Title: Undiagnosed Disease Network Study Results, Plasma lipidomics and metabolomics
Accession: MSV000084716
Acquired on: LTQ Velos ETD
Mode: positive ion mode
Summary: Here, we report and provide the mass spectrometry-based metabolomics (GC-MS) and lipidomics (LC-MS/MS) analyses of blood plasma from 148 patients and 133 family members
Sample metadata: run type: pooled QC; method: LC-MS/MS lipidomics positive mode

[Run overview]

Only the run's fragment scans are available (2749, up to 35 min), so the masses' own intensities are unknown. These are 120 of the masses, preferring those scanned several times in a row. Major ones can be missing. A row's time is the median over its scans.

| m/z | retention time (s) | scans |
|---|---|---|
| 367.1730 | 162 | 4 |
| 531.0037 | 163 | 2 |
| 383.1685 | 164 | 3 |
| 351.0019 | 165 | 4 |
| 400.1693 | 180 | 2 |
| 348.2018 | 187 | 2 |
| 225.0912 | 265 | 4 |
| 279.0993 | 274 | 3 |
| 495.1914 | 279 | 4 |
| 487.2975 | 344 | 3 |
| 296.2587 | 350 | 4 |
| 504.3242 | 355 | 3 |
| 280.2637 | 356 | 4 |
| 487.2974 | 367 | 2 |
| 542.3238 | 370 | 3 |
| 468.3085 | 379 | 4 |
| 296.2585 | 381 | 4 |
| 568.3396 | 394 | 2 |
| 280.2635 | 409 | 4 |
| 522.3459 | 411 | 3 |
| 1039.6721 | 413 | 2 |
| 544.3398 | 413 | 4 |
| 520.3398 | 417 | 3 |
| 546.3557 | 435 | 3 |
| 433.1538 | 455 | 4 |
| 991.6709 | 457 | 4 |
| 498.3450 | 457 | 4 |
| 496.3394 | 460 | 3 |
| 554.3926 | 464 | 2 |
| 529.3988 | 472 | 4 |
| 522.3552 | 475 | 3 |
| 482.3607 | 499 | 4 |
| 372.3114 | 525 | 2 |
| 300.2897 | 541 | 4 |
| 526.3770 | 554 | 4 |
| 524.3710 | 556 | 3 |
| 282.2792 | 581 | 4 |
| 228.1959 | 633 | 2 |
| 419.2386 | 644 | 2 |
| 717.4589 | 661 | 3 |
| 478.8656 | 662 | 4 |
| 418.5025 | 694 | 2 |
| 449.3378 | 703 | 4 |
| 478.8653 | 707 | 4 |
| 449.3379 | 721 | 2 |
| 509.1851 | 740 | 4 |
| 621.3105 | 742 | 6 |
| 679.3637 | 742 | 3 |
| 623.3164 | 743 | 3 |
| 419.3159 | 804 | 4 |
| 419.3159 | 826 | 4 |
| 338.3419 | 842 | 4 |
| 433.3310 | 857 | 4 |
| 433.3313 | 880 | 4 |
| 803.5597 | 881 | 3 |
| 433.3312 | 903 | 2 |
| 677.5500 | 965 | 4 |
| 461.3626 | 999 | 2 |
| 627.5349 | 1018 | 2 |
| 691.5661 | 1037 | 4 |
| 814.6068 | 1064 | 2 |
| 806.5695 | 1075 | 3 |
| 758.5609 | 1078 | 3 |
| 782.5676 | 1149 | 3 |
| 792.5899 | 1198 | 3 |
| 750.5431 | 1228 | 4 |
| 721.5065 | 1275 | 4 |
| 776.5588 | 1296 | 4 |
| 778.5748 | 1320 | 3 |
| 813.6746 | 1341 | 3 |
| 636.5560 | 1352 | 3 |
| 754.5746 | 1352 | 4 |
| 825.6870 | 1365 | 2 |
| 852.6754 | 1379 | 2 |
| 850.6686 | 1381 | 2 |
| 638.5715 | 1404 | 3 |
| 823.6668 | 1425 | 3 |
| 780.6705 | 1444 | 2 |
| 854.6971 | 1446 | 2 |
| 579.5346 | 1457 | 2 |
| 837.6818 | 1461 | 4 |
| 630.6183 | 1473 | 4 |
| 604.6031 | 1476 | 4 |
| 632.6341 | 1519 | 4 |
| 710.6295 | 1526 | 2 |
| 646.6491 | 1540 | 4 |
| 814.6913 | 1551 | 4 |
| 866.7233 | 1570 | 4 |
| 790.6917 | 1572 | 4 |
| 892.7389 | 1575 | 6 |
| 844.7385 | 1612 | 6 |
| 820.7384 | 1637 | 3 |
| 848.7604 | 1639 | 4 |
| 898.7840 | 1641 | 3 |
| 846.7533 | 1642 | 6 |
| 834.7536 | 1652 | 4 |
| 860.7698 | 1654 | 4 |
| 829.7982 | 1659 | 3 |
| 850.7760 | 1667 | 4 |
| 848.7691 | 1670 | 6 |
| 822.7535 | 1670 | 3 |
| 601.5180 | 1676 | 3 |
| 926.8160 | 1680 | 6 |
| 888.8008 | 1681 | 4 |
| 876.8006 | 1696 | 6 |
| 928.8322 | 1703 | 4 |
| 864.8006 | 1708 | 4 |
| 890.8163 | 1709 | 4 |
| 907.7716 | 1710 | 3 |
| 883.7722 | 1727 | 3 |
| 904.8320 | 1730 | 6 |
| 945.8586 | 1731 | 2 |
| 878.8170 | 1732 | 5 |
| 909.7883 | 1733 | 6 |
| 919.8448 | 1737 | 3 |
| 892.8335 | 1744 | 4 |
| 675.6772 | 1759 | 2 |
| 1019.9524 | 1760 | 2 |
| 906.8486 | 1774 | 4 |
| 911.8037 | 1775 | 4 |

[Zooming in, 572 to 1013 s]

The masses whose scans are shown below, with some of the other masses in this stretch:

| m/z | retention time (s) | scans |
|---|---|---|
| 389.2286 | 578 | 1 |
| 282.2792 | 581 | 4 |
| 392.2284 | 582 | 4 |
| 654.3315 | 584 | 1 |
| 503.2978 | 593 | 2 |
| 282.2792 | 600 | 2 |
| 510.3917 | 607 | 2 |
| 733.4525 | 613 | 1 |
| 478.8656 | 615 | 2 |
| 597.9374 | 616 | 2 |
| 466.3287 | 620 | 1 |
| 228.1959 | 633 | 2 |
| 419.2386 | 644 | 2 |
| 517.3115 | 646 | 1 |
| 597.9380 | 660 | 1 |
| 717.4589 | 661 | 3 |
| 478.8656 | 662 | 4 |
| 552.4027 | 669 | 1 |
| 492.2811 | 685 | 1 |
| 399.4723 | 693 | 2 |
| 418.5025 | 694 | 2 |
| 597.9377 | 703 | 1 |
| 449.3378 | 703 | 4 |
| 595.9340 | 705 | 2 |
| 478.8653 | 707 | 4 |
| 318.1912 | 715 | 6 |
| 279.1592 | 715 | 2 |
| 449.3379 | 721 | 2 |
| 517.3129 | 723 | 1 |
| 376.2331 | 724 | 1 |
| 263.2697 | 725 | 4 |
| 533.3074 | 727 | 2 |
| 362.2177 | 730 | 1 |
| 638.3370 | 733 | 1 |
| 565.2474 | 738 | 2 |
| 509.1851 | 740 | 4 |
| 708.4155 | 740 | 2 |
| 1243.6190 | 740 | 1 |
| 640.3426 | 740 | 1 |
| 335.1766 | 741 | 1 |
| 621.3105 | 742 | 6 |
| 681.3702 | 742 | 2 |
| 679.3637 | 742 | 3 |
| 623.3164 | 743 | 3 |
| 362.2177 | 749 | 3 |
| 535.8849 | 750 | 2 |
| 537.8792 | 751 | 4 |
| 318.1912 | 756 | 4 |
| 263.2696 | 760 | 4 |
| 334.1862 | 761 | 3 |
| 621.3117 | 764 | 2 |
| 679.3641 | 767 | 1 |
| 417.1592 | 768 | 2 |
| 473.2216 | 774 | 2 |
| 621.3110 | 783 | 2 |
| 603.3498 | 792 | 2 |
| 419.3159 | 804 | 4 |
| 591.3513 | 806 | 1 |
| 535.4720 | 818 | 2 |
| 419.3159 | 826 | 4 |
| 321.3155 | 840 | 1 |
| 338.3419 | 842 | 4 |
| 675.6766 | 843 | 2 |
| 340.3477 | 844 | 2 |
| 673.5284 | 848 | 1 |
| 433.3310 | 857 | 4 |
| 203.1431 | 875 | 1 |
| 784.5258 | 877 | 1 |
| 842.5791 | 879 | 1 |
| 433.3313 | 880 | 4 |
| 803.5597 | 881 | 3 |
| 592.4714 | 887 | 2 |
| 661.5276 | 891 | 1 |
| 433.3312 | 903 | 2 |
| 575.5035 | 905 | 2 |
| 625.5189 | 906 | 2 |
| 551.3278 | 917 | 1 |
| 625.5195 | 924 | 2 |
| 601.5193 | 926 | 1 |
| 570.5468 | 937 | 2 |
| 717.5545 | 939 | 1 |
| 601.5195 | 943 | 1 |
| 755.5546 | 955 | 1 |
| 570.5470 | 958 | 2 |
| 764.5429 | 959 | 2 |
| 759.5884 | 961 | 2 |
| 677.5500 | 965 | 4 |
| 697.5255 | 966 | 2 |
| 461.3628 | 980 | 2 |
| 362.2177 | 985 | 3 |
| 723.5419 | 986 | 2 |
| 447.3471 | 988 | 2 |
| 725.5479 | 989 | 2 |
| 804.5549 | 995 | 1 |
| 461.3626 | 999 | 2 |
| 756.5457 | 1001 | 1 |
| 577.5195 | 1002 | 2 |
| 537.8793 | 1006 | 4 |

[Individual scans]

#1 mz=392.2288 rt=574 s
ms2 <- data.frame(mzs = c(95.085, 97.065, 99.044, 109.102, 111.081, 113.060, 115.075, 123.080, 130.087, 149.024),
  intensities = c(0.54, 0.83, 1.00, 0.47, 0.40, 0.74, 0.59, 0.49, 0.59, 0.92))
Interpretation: Ion formula probably C18H34NO8+. A better scan would help confirm this.
Assigned peaks: 149.024 C8H5O3+; 130.087 C6H12NO2+; 123.080 C8H11O+; 115.075 C6H11O2+; 113.060 C6H9O2+; 111.081 C7H11O+; 109.102 C8H13+; 99.044 C5H7O2+; 97.065 C6H9O+; 95.085 C7H11+

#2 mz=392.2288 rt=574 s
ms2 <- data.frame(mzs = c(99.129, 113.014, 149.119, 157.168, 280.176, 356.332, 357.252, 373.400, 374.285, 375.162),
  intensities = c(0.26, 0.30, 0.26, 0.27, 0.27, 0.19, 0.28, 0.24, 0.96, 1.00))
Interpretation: Ion formula probably C18H34NO8+. A better scan would help confirm this.

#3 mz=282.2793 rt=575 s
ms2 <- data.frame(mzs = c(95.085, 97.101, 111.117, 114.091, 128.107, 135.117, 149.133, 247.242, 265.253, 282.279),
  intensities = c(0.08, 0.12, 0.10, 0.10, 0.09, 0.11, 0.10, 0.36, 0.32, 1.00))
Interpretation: Tentatively the lipid FA 18:1 amide (C18H35NO, [M+H]+).
Assigned peaks: 282.279 C18H36NO+ (precursor); 265.253 C18H33O+ (loss of NH3); 247.242 C18H31+ (loss of H2O + NH3); 149.133 C11H17+; 135.117 C10H15+; 128.107 C7H14NO+ (loss of C11H22); 114.091 C6H12NO+ (loss of C12H24); 111.117 C8H15+ (loss of C10H21NO); 97.101 C7H13+ (loss of C11H23NO); 95.085 C7H11+ (loss of C11H25NO)

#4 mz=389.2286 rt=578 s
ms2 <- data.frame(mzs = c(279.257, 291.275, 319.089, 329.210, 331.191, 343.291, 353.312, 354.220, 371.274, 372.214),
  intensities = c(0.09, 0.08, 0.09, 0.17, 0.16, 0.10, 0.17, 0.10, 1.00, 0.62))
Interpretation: Ion formula probably C21H34NaO5+. A better scan would help confirm this.

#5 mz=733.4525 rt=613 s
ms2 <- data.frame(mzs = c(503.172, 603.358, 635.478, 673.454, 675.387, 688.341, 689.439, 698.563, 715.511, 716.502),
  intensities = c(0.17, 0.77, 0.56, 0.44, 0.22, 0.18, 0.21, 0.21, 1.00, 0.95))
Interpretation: Precursor loses H3PO4 to 635.478.

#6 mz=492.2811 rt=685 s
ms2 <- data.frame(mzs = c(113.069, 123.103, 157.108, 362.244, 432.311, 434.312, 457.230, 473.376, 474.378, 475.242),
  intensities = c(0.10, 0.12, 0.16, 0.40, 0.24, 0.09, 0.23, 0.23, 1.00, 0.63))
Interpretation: Small ions: 157.108 C6H13N4O+.

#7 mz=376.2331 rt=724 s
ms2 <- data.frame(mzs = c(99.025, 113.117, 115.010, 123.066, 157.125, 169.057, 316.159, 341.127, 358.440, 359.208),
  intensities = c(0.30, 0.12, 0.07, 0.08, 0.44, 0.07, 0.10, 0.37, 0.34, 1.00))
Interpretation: Precursor loses NH3 to 359.208. Small ions: 123.066 C5H7N4+.

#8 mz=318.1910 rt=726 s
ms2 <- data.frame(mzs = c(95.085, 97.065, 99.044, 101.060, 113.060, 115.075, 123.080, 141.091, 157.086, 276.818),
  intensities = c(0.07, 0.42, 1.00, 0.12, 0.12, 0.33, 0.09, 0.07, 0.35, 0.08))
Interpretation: Likely formula C15H24O6 ([M+NH4]+, ion C15H28NO6+).
Assigned peaks: 157.086 C8H13O3+ (loss of C7H15NO3); 141.091 C8H13O2+ (loss of C7H15NO4); 123.080 C8H11O+ (loss of C7H17NO5); 115.075 C6H11O2+; 113.060 C6H9O2+; 101.060 C5H9O2+; 99.044 C5H7O2+; 97.065 C6H9O+; 95.085 C7H11+
Ranked candidates for C15H24O6 [M+NH4]+: CC=COC1C(C2COC(C)(C)O2)OC2OC(C)(C)OC21 (11%); none of these (89%)

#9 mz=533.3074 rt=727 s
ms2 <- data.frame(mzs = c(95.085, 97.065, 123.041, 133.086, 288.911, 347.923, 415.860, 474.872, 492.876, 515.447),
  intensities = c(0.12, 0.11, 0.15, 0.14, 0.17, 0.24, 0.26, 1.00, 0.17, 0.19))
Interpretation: Small ions: 133.086 C6H13O3+, 97.065 C6H9O+, 95.085 C7H11+.

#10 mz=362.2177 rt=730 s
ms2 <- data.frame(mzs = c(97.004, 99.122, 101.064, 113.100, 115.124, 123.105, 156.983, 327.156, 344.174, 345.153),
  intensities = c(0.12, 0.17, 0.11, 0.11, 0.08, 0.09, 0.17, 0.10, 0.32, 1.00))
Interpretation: Ion formula C17H32NO7+; adduct and structure open. A better scan would help confirm this.

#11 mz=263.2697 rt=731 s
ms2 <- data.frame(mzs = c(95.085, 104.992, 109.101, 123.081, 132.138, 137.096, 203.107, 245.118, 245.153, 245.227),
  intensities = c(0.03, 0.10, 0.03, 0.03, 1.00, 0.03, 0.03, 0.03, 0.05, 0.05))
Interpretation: Ion formula probably C14H35N2O2+.
Assigned peaks: 132.138 C7H18NO+ (loss of C7H17NO)

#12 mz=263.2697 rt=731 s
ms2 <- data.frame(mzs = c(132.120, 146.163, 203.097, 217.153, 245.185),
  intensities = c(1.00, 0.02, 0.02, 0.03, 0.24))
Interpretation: Ion formula probably C14H35N2O2+. A better scan would help confirm this. Much of the strong signal is not assigned to this ion.

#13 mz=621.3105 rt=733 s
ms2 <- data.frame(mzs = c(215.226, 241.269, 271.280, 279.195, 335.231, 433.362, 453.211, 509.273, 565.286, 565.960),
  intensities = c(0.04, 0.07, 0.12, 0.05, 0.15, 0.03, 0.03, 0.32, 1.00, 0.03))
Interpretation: Likely formula C33H50O7P2 ([M+H]+, ion C33H51O7P2+). Class: Benzene and substituted derivatives. A better scan would help confirm this.
Assigned peaks: 565.286 C30H47O6P2+ (loss of C3H4O); 279.195 C17H27O3+
Ranked candidates for C33H50O7P2 [M+H]+: CC(C)(C)c1ccc(OP2OCC3(CO2)COP(=O)(Oc2ccc(C(C)(C)C)cc2C(C)(C)C)OC3)c(C(C)(C)C)c1 (29%); CC(C)(C)c1ccc(OP2(=O)OCC3(CO2)COP(=O)(c2ccc(C(C)(C)C)cc2C(C)(C)C)OC3)c(C(C)(C)C)c1 (in silico) (3%); none of these (68%)

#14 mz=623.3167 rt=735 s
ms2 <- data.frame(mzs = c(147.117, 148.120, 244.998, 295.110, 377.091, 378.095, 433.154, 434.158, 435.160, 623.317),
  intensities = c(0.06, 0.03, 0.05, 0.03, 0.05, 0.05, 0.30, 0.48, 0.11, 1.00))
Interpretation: Ion formula probably C33H51O7P2+. What was isolated is the M+2 isotope of that ion.

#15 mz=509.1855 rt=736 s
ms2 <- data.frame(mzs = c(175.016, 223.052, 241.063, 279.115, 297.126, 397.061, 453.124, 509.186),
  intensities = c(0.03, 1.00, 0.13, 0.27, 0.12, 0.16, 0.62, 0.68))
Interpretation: Likely metal adduct ion.

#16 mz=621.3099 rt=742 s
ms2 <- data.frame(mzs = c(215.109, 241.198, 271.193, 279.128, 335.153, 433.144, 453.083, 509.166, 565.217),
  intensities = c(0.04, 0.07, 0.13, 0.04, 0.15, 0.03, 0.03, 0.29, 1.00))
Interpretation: Ion formula C33H51O7P2+; adduct and structure open. A better scan would help confirm this. Much of the strong signal is not assigned to this ion.

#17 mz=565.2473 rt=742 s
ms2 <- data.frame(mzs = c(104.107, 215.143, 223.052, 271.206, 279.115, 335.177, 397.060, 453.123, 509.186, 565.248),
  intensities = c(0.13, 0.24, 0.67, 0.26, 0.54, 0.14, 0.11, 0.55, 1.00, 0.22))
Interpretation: Ion formula probably C29H43O7P2+.
Assigned peaks: 565.248 C29H43O7P2+ (precursor); 509.186 C25H35O7P2+ (loss of C4H8); 453.123 C21H27O7P2+ (loss of C8H16); 397.060 C17H19O7P2+ (loss of C12H24); 335.177 C19H28O3P+; 279.115 C15H20O3P+; 271.206 C19H27O+; 223.052 C11H12O3P+; 215.143 C15H19O+

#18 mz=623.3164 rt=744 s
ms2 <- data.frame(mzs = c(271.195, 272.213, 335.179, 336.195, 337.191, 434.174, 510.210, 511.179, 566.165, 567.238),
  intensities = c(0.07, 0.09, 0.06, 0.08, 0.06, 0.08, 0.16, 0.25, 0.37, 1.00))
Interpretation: Ion formula probably C33H51O7P2+. What was isolated is the M+2 isotope of that ion.

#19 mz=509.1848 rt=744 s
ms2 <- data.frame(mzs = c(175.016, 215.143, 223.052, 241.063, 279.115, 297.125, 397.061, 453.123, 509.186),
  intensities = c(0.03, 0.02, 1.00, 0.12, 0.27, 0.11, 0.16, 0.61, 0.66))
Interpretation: Likely metal adduct ion.

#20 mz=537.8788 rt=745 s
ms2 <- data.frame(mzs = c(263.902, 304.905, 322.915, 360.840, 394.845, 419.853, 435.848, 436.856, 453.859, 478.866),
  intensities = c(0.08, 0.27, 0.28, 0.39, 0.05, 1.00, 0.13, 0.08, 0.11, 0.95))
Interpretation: Likely inorganic or metal-containing ion.

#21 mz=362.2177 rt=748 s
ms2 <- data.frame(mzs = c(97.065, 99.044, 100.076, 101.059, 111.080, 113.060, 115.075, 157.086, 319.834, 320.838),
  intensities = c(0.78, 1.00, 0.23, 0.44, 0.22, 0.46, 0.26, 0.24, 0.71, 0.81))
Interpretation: Ion formula C17H32NO7+; adduct and structure open. A better scan would help confirm this.
Assigned peaks: 157.086 C8H13O3+; 115.075 C6H11O2+; 113.060 C6H9O2+; 111.080 C7H11O+; 101.059 C5H9O2+; 99.044 C5H7O2+; 97.065 C6H9O+

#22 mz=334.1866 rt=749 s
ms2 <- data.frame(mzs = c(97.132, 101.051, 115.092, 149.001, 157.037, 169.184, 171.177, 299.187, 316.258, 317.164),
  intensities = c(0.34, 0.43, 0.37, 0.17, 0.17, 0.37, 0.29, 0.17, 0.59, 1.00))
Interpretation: Ion formula probably C15H28NO7+. A better scan would help confirm this.

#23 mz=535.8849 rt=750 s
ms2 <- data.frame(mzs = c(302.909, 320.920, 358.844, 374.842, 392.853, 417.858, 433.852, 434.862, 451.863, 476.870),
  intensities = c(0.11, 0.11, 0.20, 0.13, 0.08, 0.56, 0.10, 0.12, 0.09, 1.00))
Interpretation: Likely inorganic or metal-containing ion.

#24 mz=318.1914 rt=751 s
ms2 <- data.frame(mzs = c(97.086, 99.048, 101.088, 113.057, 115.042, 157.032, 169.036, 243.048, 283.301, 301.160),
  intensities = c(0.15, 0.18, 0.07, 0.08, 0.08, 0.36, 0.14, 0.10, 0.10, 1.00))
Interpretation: Ion formula C15H28NO6+; adduct and structure open. A better scan would help confirm this. Much of the strong signal is not assigned to this ion.

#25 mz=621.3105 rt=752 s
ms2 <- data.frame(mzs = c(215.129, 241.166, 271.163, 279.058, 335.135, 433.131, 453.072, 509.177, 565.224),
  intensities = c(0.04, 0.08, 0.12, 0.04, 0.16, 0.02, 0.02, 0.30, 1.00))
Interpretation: Ion formula C33H51O7P2+; adduct and structure open. A better scan would help confirm this. Much of the strong signal is not assigned to this ion.

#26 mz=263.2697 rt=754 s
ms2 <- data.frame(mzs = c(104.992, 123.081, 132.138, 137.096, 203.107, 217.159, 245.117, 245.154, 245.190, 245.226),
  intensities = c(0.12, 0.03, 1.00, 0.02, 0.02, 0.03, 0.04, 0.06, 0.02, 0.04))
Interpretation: Ion formula probably C14H35N2O2+.
Assigned peaks: 132.138 C7H18NO+ (loss of C7H17NO)

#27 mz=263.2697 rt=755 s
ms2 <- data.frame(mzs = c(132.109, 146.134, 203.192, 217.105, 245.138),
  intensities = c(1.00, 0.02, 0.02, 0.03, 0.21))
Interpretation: Ion formula probably C14H35N2O2+. A better scan would help confirm this. Much of the strong signal is not assigned to this ion.

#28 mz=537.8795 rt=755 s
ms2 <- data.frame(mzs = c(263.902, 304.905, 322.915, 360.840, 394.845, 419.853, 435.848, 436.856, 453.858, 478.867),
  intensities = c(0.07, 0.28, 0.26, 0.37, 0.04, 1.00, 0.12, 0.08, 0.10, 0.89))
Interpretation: Likely inorganic or metal-containing ion.

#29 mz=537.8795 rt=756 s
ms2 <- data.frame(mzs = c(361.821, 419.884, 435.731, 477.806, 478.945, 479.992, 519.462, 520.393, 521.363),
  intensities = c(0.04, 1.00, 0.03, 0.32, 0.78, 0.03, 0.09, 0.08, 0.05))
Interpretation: Likely inorganic or metal-containing ion. A better scan would help confirm this.

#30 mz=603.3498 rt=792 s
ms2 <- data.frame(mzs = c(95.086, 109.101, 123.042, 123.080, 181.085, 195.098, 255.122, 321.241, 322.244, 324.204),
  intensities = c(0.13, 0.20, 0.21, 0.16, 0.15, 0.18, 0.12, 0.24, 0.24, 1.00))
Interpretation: Small ions: 109.101 C8H13+, 95.086 C7H11+.

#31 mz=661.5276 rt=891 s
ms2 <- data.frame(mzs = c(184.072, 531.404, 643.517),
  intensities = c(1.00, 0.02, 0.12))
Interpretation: Level 3: SM 31:1;O2 | C36H73N2O6P | [M+H]+. Sum composition; the individual chains are not resolved.
Assigned peaks: 643.517 C36H72N2O5P+ (loss of H2O)

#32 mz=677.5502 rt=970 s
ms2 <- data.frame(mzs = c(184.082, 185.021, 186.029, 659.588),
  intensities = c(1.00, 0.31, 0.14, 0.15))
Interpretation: Ion formula probably C37H76N2O6P+. What was isolated is the M+2 isotope of that ion.

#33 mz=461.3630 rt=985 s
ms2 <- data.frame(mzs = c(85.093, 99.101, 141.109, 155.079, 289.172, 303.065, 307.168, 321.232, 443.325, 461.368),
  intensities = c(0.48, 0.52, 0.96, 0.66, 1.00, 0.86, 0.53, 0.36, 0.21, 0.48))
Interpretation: Ion formula probably C29H49O4+. A better scan would help confirm this. Much of the strong signal is not assigned to this ion.

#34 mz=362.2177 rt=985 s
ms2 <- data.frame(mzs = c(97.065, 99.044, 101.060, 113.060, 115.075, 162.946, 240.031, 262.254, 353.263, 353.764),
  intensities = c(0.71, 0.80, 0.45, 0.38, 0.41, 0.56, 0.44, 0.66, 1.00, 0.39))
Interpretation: Likely formula C17H28O7 ([M+NH4]+, ion C17H32NO7+). A better scan would help confirm this.
Assigned peaks: 115.075 C6H11O2+; 113.060 C6H9O2+; 101.060 C5H9O2+; 99.044 C5H7O2+; 97.065 C6H9O+

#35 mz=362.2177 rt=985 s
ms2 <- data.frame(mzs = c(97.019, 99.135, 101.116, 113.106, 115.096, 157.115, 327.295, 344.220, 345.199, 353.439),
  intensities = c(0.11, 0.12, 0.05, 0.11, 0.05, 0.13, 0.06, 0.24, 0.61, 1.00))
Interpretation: Ion formula C17H32NO7+; adduct and structure open. A better scan would help confirm this.

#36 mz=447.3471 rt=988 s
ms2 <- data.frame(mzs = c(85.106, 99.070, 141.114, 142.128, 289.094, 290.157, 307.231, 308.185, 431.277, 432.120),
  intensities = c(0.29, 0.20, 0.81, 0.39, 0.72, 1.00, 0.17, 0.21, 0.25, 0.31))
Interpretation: Ion formula probably C28H47O4+. Much of the strong signal is not assigned to this ion.

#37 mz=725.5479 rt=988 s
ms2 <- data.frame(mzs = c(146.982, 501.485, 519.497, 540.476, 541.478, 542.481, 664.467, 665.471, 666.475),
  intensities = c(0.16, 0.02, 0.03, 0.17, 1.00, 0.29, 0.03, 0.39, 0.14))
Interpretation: Likely the lipid SM 34:2;O2 (C39H77N2O6P, [M+Na]+). What was isolated is the M+2 isotope of that ion.

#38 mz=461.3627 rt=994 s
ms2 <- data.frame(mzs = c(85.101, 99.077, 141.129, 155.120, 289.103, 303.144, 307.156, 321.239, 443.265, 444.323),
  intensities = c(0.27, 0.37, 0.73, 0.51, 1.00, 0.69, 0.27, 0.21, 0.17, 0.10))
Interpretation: Ion formula C29H49O4+; adduct and structure open. A better scan would help confirm this. Much of the strong signal is not assigned to this ion.

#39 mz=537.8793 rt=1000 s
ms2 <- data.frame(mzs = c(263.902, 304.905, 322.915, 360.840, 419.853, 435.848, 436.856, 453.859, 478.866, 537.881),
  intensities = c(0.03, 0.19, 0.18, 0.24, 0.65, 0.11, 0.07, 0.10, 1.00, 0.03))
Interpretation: Likely inorganic or metal-containing ion.

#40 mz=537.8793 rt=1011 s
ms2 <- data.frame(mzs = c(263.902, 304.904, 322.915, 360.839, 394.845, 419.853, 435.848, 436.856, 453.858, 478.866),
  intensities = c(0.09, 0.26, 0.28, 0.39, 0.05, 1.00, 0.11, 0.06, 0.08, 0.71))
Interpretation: Likely inorganic or metal-containing ion.

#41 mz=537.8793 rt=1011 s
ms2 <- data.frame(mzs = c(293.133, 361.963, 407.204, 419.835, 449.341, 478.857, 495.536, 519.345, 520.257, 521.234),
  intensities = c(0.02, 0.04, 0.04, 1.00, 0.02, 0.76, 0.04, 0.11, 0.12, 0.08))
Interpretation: Likely inorganic or metal-containing ion. A better scan would help confirm this.

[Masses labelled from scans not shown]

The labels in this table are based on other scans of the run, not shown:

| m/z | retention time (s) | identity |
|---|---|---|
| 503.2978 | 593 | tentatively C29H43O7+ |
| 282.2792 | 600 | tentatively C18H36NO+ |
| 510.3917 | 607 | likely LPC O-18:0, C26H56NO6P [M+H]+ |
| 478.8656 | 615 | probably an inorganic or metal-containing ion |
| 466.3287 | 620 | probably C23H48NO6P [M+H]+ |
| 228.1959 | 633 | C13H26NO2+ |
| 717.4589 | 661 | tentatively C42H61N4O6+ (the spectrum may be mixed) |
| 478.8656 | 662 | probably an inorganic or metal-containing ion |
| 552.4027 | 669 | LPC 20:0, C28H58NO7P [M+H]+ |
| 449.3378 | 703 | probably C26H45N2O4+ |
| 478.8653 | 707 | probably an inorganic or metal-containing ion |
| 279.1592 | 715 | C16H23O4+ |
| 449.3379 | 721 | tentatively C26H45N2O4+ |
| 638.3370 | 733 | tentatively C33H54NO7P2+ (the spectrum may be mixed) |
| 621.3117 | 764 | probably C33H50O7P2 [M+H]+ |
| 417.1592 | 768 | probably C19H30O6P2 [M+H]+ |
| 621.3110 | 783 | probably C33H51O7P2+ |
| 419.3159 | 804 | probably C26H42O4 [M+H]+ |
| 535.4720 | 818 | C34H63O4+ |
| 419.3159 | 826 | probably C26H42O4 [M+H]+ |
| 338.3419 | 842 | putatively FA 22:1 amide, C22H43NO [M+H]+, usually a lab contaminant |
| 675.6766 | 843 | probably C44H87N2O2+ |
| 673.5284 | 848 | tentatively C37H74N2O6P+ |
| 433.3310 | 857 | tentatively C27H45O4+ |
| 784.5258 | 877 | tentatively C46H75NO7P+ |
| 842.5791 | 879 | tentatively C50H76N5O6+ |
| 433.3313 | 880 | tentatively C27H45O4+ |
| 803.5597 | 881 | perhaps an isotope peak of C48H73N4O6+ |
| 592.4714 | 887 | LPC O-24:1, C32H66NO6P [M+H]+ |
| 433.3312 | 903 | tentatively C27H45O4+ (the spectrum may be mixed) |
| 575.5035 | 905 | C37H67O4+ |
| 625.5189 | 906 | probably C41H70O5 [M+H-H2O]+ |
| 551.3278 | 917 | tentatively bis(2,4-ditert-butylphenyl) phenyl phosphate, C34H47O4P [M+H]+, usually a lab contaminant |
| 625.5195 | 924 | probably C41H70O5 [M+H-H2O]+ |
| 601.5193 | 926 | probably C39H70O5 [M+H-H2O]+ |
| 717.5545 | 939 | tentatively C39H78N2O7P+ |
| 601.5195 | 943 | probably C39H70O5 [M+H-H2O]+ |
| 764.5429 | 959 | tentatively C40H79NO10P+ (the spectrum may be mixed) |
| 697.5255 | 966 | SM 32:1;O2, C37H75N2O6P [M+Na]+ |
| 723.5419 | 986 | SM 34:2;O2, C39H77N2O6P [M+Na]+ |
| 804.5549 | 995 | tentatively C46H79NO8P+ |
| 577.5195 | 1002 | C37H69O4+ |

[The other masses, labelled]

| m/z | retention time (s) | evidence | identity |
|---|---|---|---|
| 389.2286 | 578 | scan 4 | tentatively C21H34NaO5+ |
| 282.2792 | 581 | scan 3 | tentatively FA 18:1 amide, C18H35NO [M+H]+, usually a lab contaminant |
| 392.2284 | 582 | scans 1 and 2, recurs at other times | tentatively C18H34NO8+ (perhaps background, or a peak's tail) |
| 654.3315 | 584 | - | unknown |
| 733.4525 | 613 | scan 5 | unknown |
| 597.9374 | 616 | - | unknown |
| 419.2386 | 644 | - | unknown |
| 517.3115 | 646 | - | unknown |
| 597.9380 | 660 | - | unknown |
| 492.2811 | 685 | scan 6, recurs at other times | unknown (perhaps background, or a peak's tail) |
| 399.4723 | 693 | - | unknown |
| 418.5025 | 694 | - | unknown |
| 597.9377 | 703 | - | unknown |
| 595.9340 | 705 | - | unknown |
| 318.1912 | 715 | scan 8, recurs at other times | probably C15H24O6 [M+NH4]+ (perhaps background, or a peak's tail) |
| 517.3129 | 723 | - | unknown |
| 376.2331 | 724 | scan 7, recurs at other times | unknown (perhaps background, or a peak's tail) |
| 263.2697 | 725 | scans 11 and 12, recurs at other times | tentatively C14H35N2O2+ (perhaps background, or a peak's tail) |
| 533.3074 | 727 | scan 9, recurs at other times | unknown (perhaps background, or a peak's tail) |
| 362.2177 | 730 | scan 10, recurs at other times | probably C17H32NO7+ (perhaps background, or a peak's tail) |
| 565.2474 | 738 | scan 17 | tentatively C29H43O7P2+ |
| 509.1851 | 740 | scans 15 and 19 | probably a metal adduct ion |
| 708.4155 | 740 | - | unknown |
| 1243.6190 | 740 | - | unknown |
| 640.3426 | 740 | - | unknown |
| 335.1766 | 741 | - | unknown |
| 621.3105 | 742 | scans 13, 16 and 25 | probably C33H50O7P2 [M+H]+ |
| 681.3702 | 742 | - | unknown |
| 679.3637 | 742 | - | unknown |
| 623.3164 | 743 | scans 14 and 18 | perhaps an isotope peak of C33H51O7P2+ |
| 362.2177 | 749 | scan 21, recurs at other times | probably C17H32NO7+ (perhaps background, or a peak's tail) |
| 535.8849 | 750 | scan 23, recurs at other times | probably an inorganic or metal-containing ion (perhaps background, or a peak's tail) |
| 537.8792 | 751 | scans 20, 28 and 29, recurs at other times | probably an inorganic or metal-containing ion (perhaps background, or a peak's tail) |
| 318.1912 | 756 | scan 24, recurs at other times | probably C15H28NO6+ (the spectrum may be mixed) (perhaps background, or a peak's tail) |
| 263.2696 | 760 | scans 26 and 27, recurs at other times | tentatively C14H35N2O2+ (perhaps background, or a peak's tail) |
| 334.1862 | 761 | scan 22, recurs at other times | tentatively C15H28NO7+ (perhaps background, or a peak's tail) |
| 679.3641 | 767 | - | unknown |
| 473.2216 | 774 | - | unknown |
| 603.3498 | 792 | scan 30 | unknown |
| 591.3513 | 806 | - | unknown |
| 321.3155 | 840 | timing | probably [M+H-NH3]+ of the molecule that gives 338.3419 (putatively FA 22:1 amide), usually a lab contaminant |
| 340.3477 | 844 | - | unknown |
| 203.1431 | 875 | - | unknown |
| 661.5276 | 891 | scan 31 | SM 31:1;O2, C36H73N2O6P [M+H]+ |
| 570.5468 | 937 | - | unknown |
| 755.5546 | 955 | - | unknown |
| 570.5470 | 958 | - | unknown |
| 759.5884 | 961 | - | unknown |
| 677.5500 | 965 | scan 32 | perhaps an isotope peak of C37H76N2O6P+ |
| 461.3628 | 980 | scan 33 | tentatively C29H49O4+ (the spectrum may be mixed) |
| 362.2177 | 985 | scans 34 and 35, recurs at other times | probably C17H28O7 [M+NH4]+ (perhaps background, or a peak's tail) |
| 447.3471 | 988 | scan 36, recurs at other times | tentatively C28H47O4+ (the spectrum may be mixed) (perhaps background, or a peak's tail) |
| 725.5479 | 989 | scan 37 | perhaps an isotope peak of C39H77N2NaO6P+ |
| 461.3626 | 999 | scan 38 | probably C29H49O4+ (the spectrum may be mixed) |
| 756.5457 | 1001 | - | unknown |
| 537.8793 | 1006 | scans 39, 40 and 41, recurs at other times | probably an inorganic or metal-containing ion (perhaps background, or a peak's tail) |

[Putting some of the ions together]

- At 842 s, 2 masses probably come from one molecule, putatively FA 22:1 amide (C22H43NO), usually a lab contaminant: 338.3419 [M+H]+ and 321.3155 [M+H-NH3]+.